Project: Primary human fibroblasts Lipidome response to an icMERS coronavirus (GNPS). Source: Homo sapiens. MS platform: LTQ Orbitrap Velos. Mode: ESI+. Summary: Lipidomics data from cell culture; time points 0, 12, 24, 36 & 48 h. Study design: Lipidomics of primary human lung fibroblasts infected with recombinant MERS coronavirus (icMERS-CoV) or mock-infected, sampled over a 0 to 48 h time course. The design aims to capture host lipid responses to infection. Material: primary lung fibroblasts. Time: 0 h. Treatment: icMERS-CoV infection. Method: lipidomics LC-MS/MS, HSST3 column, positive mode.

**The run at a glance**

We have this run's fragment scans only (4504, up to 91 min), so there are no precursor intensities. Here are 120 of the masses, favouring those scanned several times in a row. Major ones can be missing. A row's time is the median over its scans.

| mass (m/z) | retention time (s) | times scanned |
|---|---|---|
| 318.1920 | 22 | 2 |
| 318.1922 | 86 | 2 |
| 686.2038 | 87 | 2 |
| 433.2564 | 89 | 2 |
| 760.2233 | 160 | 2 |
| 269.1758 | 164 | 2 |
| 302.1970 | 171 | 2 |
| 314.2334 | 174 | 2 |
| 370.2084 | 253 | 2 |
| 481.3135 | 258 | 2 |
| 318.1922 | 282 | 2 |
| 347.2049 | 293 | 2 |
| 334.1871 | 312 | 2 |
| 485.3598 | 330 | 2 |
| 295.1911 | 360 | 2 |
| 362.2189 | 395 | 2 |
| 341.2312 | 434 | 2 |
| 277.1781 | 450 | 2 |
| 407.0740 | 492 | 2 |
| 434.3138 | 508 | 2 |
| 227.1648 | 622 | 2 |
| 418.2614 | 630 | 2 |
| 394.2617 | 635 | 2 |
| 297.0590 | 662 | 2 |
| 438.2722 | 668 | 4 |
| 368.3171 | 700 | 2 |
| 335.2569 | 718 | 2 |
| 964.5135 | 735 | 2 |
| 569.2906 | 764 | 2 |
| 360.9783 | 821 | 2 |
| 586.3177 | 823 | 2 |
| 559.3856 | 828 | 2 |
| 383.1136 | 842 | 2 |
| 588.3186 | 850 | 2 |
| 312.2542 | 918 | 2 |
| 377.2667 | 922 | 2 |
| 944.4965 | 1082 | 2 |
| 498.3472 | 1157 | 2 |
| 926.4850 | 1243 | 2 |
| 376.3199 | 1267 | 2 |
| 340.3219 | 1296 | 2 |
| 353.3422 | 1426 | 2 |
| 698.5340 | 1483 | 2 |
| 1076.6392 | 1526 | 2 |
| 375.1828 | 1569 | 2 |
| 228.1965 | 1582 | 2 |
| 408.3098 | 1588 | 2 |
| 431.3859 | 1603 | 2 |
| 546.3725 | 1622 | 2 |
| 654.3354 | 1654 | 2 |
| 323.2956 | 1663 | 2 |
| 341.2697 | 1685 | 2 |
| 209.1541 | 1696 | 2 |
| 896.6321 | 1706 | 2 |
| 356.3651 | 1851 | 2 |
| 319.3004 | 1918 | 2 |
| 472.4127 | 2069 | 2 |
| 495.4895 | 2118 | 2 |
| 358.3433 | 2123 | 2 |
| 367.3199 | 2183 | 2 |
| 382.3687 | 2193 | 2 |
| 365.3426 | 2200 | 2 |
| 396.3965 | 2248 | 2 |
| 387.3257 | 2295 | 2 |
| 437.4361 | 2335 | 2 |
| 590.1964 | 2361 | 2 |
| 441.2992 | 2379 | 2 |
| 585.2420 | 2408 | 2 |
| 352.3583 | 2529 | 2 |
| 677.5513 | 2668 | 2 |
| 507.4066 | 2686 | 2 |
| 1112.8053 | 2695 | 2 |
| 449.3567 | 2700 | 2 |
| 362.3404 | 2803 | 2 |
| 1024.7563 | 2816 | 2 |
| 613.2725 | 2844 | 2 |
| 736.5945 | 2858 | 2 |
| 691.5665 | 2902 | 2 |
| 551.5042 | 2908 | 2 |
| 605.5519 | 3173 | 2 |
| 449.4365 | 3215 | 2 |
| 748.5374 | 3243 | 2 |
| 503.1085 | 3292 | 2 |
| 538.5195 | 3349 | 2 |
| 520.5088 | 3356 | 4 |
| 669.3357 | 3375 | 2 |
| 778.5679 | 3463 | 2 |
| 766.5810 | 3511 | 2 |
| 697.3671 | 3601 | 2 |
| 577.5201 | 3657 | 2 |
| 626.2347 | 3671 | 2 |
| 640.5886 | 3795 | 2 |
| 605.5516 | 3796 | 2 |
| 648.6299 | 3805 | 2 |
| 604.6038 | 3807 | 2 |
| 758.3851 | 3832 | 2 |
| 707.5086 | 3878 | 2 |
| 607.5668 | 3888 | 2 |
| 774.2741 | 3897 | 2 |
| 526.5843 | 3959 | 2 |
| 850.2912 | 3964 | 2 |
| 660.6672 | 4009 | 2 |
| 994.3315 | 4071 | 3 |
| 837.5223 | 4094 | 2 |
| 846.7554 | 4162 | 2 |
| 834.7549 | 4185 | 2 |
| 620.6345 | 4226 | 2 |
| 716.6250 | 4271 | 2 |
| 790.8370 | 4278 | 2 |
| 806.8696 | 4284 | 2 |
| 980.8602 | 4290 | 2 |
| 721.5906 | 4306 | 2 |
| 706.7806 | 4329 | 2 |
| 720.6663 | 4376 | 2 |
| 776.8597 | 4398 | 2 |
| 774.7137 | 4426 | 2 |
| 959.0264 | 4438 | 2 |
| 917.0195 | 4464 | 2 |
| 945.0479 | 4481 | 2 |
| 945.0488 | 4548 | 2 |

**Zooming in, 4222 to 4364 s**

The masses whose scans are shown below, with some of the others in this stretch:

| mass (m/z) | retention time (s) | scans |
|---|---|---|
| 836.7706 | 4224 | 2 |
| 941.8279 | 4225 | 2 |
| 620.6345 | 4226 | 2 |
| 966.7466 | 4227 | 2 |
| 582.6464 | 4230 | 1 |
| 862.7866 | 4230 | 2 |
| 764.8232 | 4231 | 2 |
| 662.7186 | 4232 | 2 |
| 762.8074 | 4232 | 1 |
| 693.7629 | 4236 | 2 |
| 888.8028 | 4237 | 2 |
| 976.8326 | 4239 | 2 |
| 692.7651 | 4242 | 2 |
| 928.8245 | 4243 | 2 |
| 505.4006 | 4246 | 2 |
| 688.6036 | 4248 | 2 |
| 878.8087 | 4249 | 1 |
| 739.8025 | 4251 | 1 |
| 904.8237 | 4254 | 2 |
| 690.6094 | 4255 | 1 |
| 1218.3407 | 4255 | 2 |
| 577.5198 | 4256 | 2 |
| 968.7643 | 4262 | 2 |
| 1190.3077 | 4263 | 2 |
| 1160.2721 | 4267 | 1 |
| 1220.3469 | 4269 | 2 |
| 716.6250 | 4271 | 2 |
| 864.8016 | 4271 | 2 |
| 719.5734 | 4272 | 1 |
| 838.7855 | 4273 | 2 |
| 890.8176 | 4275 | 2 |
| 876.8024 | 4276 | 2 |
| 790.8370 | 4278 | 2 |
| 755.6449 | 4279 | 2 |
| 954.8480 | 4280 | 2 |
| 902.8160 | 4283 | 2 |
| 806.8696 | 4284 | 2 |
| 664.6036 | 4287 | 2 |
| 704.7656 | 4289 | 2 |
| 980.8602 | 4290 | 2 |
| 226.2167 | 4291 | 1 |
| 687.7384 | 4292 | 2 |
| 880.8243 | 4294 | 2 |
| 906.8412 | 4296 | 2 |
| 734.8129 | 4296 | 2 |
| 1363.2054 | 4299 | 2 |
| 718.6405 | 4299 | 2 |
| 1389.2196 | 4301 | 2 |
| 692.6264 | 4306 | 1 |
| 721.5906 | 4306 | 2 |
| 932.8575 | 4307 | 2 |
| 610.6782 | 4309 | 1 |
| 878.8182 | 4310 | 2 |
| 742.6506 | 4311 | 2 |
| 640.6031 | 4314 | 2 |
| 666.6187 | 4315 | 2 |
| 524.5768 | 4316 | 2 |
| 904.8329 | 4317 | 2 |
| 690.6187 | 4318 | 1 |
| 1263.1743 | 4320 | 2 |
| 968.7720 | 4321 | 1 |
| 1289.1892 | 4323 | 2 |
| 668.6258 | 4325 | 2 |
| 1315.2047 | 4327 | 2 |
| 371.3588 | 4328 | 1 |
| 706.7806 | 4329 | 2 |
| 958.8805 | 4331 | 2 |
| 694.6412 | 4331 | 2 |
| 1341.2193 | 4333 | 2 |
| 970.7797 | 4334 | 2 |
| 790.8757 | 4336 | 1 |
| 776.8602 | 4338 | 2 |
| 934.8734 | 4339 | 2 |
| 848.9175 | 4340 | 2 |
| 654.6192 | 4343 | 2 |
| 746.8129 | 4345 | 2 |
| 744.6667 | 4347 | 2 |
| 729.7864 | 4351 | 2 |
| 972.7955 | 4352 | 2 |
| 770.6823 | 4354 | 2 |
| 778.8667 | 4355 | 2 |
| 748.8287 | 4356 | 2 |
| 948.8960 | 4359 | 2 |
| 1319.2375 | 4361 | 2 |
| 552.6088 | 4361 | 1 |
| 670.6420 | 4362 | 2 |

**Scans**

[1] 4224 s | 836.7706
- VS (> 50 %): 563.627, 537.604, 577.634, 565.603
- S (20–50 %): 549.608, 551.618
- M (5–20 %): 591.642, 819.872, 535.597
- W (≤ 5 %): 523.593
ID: The ion is C52H102NO6+. This scan alone may not settle the call.

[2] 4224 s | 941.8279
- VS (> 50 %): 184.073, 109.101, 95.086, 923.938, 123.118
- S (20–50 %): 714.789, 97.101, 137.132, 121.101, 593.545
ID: Small ions: 137.132 C10H17+, 123.118 C9H15+, 121.101 C9H13+, 109.101 C8H13+, 97.101 C7H13+, 95.086 C7H11+.

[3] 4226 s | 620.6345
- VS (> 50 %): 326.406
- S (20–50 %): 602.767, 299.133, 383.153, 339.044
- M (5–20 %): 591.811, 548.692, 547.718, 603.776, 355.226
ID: The ion is C41H82NO2+. This scan alone may not settle the call.

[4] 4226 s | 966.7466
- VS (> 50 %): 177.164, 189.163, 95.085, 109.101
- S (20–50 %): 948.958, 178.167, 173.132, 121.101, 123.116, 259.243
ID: Small ions: 173.132 C13H17+, 123.116 C9H15+, 121.101 C9H13+, 109.101 C8H13+, 95.085 C7H11+.

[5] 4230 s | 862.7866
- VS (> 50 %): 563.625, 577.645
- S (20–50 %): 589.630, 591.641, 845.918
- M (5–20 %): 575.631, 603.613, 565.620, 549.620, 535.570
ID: Tentative composition C54H104NO6+. This scan alone may not settle the call.

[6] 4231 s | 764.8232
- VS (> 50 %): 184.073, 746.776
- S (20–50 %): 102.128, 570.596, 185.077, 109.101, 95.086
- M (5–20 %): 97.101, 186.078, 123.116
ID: Small ions: 123.116 C9H15+, 109.101 C8H13+, 102.128 C6H16N+, 97.101 C7H13+, 95.086 C7H11+.

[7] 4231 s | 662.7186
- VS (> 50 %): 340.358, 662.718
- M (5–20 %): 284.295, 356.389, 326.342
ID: Tentative composition C45H92NO+.
Peak assignments: 284.295 = C18H38NO+; 326.342 = C21H44NO+; 340.358 = C22H46NO+; 356.389 = C23H50NO+; 662.718 = C45H92NO+ precursor
Candidates for C45H91NO [M+H]+, with the chance of each: CCCCCCCCCCCCCCCCCCCCCCCNC(=O)CCCCCCCCCCCCCCCCCCCCC (in silico) (17%); other (83%)

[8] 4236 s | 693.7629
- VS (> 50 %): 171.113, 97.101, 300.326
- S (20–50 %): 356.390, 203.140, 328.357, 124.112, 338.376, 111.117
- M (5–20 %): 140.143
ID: Small ions: 140.143 C9H18N+, 124.112 C8H14N+, 111.117 C8H15+, 97.101 C7H13+.

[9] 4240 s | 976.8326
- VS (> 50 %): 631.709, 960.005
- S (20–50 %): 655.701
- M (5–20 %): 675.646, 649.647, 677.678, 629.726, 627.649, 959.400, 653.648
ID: Tentative composition C63H110NO6+.
Peak assignments: 631.709 = C45H91+; 649.647 = C43H85O3+; 675.646 = C48H83O+; 677.678 = C45H89O3+

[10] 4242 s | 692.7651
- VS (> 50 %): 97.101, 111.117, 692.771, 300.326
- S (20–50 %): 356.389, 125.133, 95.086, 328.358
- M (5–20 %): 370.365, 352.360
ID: Reads as inorganic or metal-containing ion. This scan alone may not settle the call.

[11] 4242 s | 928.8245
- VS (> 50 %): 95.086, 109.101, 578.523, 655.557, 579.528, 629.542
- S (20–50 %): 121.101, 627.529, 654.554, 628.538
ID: Tentative composition C59H108NO6+. What was isolated is the M+2 isotope of that ion.

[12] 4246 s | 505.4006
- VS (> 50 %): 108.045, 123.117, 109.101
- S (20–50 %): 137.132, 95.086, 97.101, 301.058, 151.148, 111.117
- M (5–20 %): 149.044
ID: Candidate ion formulas, none certain: C30H53N2O4+, score 0.53. If right, neutral C30H52N2O4, [M+H]+. Assuming C30H53N2O4+: assigned product ions: 151.148 C11H19+, 137.132 C10H17+, 123.117 C9H15+, 111.117 C8H15+, 109.101 C8H13+, 108.045 C6H6NO+, 97.101 C7H13+, 95.086 C7H11+.

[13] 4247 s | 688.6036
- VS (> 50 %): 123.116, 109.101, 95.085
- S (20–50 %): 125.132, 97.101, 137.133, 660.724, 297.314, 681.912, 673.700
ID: Tentative composition C47H78NO2+.
Peak assignments: 95.085 = C7H11+; 97.101 = C7H13+; 109.101 = C8H13+; 123.116 = C9H15+; 125.132 = C9H17+; 137.133 = C10H17+; 297.314 = C20H41O+

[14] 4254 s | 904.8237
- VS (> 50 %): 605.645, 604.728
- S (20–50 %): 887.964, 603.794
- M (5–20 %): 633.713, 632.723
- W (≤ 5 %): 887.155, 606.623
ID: Tentative composition C57H108NO6+. What was isolated is the M+2 isotope of that ion.

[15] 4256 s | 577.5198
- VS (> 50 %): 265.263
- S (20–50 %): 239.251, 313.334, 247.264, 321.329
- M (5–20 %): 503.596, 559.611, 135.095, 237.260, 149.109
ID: The ion is C37H69O4+. This scan alone may not settle the call.

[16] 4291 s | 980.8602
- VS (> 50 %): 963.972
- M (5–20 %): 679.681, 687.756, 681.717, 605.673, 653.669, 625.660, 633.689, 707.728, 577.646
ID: Tentative composition C63H114NO6+. This scan alone may not settle the call.

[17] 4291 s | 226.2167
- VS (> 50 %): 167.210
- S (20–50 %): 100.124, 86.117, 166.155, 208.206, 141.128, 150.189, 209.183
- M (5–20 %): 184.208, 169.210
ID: Tentative composition C14H28NO+. Much of the strong signal is not assigned to this ion.

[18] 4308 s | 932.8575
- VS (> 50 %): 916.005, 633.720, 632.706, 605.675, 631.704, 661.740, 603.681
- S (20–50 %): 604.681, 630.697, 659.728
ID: Tentative composition C59H112NO6+. What was isolated is the M+2 isotope of that ion.

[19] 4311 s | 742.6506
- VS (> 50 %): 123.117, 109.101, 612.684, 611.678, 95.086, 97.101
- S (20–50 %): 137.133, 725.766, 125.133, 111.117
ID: Tentative composition C51H84NO2+. This scan alone may not settle the call.
Peak assignments: 95.086 = C7H11+; 97.101 = C7H13+; 109.101 = C8H13+; 111.117 = C8H15+; 123.117 = C9H15+; 125.133 = C9H17+; 137.133 = C10H17+

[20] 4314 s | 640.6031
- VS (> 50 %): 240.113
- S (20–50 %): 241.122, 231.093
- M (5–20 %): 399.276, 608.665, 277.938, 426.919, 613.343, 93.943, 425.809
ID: Tentative composition C43H78NO2+. This scan alone may not settle the call.

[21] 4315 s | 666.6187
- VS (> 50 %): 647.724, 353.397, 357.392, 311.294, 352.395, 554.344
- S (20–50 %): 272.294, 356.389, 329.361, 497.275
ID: Tentative composition C45H80NO2+. This scan alone may not settle the call.

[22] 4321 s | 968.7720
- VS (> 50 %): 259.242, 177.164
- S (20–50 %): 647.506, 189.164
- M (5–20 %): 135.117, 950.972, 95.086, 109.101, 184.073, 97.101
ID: Level 3: TG 60:12 | C63H98O6 | [M+NH4]+. Sum composition; the individual chains are not resolved.
Peak assignments: 95.086 = C7H11+; 97.101 = C7H13+; 109.101 = C8H13+; 135.117 = C10H15+; 177.164 = C13H21+; 189.164 = C14H21+; 259.242 = C19H31+; 647.506 = C43H67O4+

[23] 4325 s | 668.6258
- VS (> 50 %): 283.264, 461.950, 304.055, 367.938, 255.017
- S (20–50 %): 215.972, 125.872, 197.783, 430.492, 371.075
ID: Tentative composition C45H80NO2+. What was isolated is the M+2 isotope of that ion.

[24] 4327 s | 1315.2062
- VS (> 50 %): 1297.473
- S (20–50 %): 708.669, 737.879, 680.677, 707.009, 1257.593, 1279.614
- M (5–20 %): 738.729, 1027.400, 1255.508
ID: Tentative composition C90H156NO4+. This ion alone may not settle the call.

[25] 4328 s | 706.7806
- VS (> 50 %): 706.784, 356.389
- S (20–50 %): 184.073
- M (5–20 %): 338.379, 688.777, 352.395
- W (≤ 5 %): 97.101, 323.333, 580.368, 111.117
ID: Small ions: 111.117 C8H15+, 97.101 C7H13+.

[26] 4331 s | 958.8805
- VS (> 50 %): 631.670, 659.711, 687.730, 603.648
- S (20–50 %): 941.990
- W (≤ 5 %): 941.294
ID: Tentative composition C61H116NO6+. This scan alone may not settle the call.
Peak assignments: 603.648 = C42H83O+; 659.711 = C46H91O+

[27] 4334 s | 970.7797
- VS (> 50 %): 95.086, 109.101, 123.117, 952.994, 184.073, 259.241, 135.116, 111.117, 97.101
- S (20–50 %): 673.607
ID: Small ions: 135.116 C10H15+, 123.117 C9H15+, 111.117 C8H15+, 109.101 C8H13+, 97.101 C7H13+, 95.086 C7H11+.

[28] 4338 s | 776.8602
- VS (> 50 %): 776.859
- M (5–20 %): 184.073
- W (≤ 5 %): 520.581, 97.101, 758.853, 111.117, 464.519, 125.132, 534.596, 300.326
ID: Small ions: 125.132 C9H17+, 111.117 C8H15+, 97.101 C7H13+.

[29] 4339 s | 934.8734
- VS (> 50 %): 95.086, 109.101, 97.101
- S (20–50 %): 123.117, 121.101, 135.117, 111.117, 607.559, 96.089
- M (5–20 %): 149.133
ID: Tentative composition C59H114NO6+.

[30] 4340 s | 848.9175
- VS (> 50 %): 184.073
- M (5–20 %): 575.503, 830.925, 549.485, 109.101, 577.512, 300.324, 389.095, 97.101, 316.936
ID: Small ions: 109.101 C8H13+, 97.101 C7H13+.

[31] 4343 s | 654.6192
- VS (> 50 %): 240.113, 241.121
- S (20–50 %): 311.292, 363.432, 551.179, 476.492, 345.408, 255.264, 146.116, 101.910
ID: Tentative composition C44H80NO2+. This scan alone may not settle the call.

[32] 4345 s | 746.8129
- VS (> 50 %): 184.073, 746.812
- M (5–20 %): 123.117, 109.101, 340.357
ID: Small ions: 123.117 C9H15+, 109.101 C8H13+.

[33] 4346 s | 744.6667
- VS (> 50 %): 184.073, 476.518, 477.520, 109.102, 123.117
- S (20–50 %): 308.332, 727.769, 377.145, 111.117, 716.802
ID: Small ions: 123.117 C9H15+, 111.117 C8H15+, 109.102 C8H13+.

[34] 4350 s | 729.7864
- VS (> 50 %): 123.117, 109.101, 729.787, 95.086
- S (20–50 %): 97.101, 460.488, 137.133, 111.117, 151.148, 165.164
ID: Candidate ion formulas, none certain: C51H101O+, score 0.57. If right, neutral C51H100O, [M+H]+. Assuming C51H101O+: fragments: 165.164 C12H21+, 151.148 C11H19+, 137.133 C10H17+, 123.117 C9H15+, 111.117 C8H15+, 109.101 C8H13+, 97.101 C7H13+, 95.086 C7H11+.

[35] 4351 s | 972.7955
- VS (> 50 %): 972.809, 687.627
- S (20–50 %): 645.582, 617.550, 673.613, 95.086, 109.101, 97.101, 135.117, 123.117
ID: Small ions: 135.117 C10H15+, 123.117 C9H15+, 109.101 C8H13+, 97.101 C7H13+, 95.086 C7H11+.

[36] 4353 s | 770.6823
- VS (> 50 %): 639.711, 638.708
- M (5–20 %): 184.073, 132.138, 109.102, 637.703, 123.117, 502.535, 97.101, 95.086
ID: Small ions: 132.138 C7H18NO+, 123.117 C9H15+, 109.102 C8H13+, 97.101 C7H13+, 95.086 C7H11+.

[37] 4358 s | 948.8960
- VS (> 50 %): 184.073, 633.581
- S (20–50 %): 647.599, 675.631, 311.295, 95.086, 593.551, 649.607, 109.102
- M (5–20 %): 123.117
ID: Lipid: TG 57:1 (C60H114O6, [M+NH4]+).
Peak assignments: 95.086 = C7H11+; 109.102 = C8H13+; 123.117 = C9H15+; 311.295 = C20H39O2+; 593.551 = C38H73O4+; 633.581 = C41H77O4+; 647.599 = C42H79O4+; 675.631 = C44H83O4+

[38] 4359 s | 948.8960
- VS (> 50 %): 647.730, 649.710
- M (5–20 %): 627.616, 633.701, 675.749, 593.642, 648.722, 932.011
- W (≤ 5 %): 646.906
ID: Tentative composition C60H118NO6+. This scan alone may not settle the call.

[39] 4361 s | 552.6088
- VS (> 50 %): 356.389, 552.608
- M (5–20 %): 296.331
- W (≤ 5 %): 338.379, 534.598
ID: The ion is C37H78NO+.
Peak assignments: 296.331 = C20H42N+; 338.379 = C23H48N+; 356.389 = C23H50NO+ loss of C14H28; 534.598 = C37H76N+ loss of H2O; 552.608 = C37H78NO+ precursor

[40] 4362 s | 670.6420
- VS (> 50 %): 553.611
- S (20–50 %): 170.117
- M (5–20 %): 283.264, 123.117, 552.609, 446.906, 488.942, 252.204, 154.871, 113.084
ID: Reads as inorganic or metal-containing ion.

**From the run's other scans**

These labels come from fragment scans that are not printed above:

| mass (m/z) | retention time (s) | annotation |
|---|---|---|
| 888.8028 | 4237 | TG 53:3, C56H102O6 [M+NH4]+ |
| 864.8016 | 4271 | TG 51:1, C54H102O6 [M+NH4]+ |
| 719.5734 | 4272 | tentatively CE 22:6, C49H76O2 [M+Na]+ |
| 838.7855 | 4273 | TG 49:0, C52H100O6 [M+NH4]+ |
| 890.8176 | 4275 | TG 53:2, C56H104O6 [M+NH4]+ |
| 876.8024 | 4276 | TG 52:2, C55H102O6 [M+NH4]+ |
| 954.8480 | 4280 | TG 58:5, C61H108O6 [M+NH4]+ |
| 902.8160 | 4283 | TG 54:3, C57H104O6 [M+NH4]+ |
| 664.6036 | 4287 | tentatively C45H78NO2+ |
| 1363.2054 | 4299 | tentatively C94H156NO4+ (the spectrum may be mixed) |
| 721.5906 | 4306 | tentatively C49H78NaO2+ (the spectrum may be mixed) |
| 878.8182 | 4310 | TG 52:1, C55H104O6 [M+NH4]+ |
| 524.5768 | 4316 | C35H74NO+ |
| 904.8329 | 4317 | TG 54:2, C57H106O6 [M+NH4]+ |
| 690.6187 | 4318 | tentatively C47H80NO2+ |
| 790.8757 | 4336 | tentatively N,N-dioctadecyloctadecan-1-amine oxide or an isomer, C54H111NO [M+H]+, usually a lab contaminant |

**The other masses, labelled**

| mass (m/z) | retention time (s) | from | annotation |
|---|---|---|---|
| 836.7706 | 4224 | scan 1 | probably C52H102NO6+ |
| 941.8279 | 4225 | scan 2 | unknown |
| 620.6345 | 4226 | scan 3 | probably C41H82NO2+ |
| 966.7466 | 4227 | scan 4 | unknown |
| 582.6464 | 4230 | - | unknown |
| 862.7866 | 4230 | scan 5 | tentatively C54H104NO6+ |
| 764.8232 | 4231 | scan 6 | unknown |
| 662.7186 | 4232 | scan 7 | tentatively C45H92NO+ |
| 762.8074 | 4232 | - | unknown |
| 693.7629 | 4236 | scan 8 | unknown |
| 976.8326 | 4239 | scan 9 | tentatively C63H110NO6+ |
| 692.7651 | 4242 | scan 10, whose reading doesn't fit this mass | unknown |
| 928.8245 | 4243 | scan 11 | perhaps an isotope peak of C59H108NO6+ |
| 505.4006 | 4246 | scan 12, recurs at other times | unknown (perhaps background, or a peak's tail) |
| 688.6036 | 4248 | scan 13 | tentatively C47H78NO2+ |
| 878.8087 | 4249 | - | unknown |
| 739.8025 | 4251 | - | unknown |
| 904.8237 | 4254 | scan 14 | perhaps an isotope peak of C57H108NO6+ |
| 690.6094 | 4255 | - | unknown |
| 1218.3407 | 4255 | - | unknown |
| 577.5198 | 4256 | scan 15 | probably C37H69O4+ |
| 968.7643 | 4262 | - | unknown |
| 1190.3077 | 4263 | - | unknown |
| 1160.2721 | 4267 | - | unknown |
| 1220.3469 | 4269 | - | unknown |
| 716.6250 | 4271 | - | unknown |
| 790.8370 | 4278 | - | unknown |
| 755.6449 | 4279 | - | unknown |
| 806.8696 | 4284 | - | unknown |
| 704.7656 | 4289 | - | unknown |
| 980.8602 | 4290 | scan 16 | tentatively C63H114NO6+ |
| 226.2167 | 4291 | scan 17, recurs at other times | tentatively C14H28NO+ (the spectrum may be mixed) (perhaps background, or a peak's tail) |
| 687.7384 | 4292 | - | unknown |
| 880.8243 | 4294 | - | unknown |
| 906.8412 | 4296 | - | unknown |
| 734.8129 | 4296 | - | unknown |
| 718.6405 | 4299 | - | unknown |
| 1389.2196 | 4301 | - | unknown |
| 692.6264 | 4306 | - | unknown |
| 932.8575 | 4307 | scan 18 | perhaps an isotope peak of C59H112NO6+ |
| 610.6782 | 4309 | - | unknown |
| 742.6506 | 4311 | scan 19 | tentatively C51H84NO2+ |
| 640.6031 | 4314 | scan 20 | tentatively C43H78NO2+ |
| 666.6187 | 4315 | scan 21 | tentatively C45H80NO2+ |
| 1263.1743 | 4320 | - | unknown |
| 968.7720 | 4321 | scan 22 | TG 60:12, C63H98O6 [M+NH4]+ |
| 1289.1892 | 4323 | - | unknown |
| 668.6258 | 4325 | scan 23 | perhaps an isotope peak of C45H80NO2+ |
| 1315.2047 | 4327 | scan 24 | tentatively C90H156NO4+ |
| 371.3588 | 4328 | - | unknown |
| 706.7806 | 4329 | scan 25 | unknown |
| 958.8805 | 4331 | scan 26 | tentatively C61H116NO6+ |
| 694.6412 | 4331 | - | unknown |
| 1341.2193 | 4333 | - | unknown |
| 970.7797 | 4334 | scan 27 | unknown |
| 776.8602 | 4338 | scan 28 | unknown |
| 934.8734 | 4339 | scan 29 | perhaps an isotope peak of C59H114NO6+ |
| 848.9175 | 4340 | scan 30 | unknown |
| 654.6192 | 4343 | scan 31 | tentatively C44H80NO2+ |
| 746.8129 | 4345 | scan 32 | unknown |
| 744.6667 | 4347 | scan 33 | unknown |
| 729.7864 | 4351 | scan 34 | unknown |
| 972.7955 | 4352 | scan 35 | unknown |
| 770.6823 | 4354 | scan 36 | unknown |
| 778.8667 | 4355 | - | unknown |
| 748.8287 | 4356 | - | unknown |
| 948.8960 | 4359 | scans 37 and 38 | TG 57:1, C60H114O6 [M+NH4]+ |
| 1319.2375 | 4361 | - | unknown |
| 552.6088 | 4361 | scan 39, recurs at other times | C37H78NO+ (perhaps background, or a peak's tail) |
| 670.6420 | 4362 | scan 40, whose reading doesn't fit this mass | unknown |